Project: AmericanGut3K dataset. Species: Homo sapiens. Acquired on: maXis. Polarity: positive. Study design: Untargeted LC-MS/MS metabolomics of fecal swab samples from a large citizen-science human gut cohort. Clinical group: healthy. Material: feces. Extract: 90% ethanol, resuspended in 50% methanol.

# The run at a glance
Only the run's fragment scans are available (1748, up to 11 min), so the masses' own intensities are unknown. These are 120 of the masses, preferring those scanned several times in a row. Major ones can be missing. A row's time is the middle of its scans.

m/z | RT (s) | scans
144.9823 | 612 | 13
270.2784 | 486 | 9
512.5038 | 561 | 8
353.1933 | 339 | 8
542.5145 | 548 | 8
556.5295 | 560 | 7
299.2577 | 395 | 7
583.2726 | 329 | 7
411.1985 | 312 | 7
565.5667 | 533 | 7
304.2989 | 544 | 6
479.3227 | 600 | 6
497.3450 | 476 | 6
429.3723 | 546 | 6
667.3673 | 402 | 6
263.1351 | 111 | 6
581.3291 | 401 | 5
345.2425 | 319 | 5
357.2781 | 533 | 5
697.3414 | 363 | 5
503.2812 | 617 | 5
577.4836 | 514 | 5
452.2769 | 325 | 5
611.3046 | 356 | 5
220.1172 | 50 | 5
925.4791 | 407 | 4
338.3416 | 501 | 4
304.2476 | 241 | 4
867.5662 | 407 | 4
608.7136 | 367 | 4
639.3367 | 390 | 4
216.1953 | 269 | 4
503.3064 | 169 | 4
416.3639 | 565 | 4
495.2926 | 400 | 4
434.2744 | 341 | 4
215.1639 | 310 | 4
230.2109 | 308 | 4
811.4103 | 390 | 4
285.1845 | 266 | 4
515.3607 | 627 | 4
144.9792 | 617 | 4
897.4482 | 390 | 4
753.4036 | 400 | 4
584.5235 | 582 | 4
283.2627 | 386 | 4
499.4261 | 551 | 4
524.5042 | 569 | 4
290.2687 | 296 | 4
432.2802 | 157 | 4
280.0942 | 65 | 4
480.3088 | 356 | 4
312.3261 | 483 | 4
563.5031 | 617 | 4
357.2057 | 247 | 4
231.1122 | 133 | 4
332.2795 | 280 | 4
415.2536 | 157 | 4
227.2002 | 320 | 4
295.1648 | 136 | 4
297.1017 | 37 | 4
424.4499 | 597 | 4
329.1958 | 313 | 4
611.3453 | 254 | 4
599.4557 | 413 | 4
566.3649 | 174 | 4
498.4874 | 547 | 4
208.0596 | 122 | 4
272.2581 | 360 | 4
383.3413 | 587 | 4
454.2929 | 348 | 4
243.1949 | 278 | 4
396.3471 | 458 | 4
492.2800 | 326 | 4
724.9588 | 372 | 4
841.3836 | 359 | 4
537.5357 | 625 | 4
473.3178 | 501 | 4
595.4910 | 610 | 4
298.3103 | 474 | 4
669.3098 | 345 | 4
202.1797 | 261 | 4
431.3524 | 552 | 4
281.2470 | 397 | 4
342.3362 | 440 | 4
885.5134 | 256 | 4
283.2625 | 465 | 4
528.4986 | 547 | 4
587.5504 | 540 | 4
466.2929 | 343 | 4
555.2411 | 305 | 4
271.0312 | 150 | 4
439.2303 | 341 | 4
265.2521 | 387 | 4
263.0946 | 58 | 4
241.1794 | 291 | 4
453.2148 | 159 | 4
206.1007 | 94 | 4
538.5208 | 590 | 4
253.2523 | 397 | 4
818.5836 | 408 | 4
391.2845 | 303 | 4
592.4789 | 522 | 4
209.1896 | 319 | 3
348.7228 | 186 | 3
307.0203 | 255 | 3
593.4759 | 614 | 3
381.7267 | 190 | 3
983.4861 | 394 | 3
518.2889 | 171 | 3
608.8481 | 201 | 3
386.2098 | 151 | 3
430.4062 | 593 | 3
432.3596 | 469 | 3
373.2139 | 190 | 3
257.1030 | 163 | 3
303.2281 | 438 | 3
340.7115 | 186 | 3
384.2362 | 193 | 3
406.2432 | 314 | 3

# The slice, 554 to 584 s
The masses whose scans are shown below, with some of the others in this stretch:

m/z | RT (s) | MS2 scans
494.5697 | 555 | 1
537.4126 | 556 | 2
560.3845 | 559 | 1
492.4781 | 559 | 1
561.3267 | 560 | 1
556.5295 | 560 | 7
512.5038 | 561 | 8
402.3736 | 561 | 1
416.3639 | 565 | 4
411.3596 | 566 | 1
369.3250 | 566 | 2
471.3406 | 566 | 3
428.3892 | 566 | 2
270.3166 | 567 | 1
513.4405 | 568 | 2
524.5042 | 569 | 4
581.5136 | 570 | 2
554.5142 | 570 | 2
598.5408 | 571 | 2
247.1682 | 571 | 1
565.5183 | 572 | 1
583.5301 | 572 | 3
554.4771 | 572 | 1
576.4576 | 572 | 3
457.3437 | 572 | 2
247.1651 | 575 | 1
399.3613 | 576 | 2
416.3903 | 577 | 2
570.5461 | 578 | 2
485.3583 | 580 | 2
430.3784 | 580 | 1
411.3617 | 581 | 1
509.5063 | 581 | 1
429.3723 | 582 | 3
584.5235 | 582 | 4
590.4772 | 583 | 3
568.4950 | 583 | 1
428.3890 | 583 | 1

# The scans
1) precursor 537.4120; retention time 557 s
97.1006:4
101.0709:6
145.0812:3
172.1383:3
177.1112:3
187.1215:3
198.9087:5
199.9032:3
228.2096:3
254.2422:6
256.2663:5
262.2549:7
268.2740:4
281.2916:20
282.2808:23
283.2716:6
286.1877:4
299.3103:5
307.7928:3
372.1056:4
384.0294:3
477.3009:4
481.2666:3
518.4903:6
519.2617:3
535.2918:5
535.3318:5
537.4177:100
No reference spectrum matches. No formula scored well. By mass alone: 101.0709 C4H9N2O+, 97.1006 C7H13+.

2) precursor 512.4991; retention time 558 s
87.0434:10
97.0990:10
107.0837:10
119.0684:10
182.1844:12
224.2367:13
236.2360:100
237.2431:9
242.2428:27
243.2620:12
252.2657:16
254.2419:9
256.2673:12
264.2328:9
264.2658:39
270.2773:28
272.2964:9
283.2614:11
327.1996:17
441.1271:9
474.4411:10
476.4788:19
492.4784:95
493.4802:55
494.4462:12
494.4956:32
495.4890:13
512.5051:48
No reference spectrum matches. No formula scored well. Mass differences fit 2 H2O to 476.4788. By mass alone: 87.0434 C4H7O2+.

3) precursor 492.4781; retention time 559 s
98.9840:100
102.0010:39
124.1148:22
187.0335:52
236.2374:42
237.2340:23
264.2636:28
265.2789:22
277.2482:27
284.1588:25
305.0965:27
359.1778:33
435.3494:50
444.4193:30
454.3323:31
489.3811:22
Ion formula probably C32H62NO2+. A better scan would help confirm this. Much of the strong signal is not assigned to this ion.

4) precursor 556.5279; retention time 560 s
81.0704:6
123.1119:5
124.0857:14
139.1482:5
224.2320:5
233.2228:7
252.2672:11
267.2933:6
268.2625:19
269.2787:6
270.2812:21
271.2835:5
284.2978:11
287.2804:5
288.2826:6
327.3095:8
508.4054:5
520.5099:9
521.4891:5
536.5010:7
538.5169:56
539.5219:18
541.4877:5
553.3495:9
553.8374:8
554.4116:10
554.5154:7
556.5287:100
Ion formula probably C34H70NO4+.

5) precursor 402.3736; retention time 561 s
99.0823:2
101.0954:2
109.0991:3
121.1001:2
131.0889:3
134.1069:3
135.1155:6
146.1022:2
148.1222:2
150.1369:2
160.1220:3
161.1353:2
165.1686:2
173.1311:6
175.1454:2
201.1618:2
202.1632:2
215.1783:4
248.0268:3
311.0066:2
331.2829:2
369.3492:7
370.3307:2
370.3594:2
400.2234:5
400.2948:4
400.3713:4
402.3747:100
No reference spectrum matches. Tentative formulas, best first: C27H48NO+, score 0.32. By mass alone: 173.1311 C13H17+, 135.1155 C10H15+, 121.1001 C9H13+.

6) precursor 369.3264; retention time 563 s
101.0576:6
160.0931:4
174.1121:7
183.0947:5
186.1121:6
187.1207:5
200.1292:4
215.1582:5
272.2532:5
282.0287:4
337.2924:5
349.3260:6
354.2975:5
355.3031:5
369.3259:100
Ion formula probably C25H41N2+. A better scan would help confirm this.

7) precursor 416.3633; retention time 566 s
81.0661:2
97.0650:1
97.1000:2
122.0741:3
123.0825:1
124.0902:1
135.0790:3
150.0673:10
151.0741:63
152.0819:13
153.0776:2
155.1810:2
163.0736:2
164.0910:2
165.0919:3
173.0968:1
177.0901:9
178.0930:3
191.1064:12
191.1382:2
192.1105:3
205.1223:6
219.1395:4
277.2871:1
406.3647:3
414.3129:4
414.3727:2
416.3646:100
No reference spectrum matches. Tentative formulas, best first: C26H46N3O+, score 0.09.

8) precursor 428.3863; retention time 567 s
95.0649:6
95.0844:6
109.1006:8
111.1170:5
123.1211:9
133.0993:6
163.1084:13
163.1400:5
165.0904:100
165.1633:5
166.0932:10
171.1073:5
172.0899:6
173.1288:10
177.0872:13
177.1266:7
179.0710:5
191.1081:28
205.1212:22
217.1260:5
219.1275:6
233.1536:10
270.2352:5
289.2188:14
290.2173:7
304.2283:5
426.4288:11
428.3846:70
Ion formula probably C29H50NO+. A better scan would help confirm this. Much of the strong signal is not assigned to this ion.

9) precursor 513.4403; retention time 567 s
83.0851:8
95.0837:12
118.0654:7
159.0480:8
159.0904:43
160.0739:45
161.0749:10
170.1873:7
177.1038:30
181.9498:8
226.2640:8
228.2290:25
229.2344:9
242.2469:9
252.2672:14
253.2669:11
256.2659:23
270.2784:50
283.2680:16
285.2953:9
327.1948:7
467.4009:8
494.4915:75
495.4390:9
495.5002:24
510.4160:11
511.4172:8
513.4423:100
The ion is C33H57N2O2+. A better scan would help confirm this.

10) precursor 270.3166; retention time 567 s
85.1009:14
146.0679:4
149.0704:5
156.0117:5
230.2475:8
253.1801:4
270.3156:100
Ion formula probably C18H40N+. A better scan would help confirm this.

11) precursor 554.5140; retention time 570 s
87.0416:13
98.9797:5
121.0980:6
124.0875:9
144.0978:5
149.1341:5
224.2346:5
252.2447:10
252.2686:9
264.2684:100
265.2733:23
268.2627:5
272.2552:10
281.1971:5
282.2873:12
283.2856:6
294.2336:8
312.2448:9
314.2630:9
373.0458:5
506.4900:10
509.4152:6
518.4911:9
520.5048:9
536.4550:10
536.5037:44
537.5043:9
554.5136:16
Likely formula C34H67NO4 ([M+H]+, ion C34H68NO4+). Confidence 0.99.
Peak assignments:
- 252.2686 C17H34N+
- 264.2684 C18H34N+
- 268.2627 C17H34NO+
- 506.4900 C33H64NO2+ (CH4O2 lost)
- 518.4911 C34H64NO2+ (2 H2O lost)
- 536.5037 C34H66NO3+ (H2O lost)
- 554.5136 C34H68NO4+ precursor

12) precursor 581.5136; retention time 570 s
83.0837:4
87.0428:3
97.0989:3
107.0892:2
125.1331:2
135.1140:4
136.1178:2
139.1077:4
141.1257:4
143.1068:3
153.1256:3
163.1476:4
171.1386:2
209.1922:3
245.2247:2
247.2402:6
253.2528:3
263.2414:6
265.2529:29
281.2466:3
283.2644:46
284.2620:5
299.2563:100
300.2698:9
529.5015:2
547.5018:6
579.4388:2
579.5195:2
Ion formula probably C36H69O5+.
Peak assignments:
- 163.1476 C12H19+
- 247.2402 C18H31+
- 265.2529 C18H33O+
- 299.2563 C18H35O3+

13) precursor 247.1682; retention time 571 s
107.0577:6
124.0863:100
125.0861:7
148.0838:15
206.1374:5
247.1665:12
Ion formula probably C16H23O2+. A better scan would help confirm this. Much of the strong signal is not assigned to this ion.

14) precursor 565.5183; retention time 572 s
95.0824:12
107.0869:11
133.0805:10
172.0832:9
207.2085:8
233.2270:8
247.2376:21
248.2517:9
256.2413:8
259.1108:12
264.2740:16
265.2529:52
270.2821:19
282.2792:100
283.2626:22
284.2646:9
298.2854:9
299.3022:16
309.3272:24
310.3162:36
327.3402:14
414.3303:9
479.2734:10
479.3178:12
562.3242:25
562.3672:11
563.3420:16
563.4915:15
Ion formula probably C36H69O4+. Much of the strong signal is not assigned to this ion.

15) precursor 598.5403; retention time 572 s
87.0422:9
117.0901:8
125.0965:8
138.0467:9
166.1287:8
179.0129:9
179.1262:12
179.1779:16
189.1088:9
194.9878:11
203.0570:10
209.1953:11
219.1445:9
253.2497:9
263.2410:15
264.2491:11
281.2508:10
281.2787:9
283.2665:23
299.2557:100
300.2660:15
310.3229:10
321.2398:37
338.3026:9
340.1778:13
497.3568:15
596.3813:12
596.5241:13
Likely formula C36H68O5 ([M+NH4]+, ion C36H72NO5+). Confidence 0.85. Likely class: Glycerolipids.
Peak assignments:
- 117.0901 C6H13O2+
- 125.0965 C8H13O+
- 179.1262 C8H19O4+
- 179.1779 C13H23+
- 299.2557 C18H35O3+
- 300.2660 C21H34N+
- 321.2398 C20H33O3+
- 338.3026 C21H40NO2+

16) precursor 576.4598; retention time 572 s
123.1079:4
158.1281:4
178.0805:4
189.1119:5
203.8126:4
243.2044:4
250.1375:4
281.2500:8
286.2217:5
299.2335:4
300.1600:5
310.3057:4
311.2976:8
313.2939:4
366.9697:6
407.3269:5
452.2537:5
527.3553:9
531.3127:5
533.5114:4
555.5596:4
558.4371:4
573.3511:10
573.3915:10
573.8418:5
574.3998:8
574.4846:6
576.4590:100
Ion formula probably C33H63NNaO5+. Another ion of the same compound would help confirm this.

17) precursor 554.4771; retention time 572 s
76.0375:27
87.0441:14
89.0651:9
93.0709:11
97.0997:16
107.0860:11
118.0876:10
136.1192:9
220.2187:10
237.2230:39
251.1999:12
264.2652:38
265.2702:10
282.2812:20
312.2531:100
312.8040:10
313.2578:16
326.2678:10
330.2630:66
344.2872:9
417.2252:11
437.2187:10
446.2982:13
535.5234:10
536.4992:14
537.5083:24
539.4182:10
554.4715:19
Ion formula probably C33H64NO5+.

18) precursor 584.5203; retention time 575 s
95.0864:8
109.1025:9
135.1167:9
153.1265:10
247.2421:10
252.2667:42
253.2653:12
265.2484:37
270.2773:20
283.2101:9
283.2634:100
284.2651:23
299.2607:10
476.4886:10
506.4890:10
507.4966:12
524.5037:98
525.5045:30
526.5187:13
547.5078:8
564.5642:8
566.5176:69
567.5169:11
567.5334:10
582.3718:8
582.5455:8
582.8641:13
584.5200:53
Likely formula C35H69NO5 ([M+H]+, ion C35H70NO5+). A better scan would help confirm this. Confidence 0.87.
Peak assignments:
- 135.1167 C10H15+
- 153.1265 C10H17O+
- 247.2421 C18H31+
- 252.2667 C17H34N+
- 270.2773 C17H36NO+
- 283.2634 C18H35O2+
- 299.2607 C21H33N+•
- 506.4890 C33H64NO2+ (C2H6O3 lost)
- 524.5037 C33H66NO3+ (C2H4O2 lost)
- 526.5187 C33H68NO3+ (C2H2O2 lost)
- 584.5200 C35H70NO5+ precursor

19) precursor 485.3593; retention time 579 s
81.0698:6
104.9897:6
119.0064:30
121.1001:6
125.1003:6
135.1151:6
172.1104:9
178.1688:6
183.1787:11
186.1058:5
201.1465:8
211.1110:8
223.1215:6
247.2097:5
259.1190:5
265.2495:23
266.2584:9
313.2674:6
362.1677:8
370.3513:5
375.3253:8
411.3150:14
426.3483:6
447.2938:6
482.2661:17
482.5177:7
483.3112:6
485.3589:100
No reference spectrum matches. No formula scored well. By mass alone: 121.1001 C9H13+, 81.0698 C6H9+.

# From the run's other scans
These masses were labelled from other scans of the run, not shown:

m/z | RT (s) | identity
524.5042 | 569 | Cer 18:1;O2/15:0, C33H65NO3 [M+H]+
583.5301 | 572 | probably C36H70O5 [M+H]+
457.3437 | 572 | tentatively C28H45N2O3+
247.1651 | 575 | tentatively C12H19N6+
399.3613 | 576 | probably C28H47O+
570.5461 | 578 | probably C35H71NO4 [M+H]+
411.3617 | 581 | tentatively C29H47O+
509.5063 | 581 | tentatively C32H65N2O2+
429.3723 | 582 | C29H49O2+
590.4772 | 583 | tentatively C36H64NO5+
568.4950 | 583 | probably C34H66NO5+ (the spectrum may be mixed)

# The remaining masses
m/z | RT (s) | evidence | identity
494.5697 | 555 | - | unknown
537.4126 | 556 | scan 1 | unknown
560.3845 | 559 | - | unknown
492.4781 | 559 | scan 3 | tentatively C32H62NO2+ (the spectrum may be mixed)
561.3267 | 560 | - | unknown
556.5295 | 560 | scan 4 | tentatively C34H70NO4+
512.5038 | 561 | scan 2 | unknown
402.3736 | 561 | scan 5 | unknown
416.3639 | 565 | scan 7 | unknown
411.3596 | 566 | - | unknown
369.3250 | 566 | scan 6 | tentatively C25H41N2+
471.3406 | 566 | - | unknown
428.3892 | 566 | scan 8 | tentatively C29H50NO+ (the spectrum may be mixed)
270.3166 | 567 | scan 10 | tentatively C18H40N+
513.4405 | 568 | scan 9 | probably C33H57N2O2+
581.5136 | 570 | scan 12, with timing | probably [M+H]+ of the molecule that gives 598.5408 (C36H68O5)
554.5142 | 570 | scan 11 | probably C34H67NO4 [M+H]+
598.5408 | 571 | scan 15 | probably C36H68O5 [M+NH4]+
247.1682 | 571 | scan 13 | tentatively C16H23O2+ (the spectrum may be mixed)
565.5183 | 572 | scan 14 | tentatively C36H69O4+ (the spectrum may be mixed)
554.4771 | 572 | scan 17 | tentatively C33H64NO5+
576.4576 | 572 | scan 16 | tentatively C33H63NNaO5+
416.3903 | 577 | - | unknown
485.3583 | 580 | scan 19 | unknown
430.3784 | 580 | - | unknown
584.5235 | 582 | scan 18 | probably C35H69NO5 [M+H]+
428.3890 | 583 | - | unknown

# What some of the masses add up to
- At 571 s, 2 masses probably come from one molecule, C36H68O5: 598.5408 [M+NH4]+ and 581.5136 [M+H]+.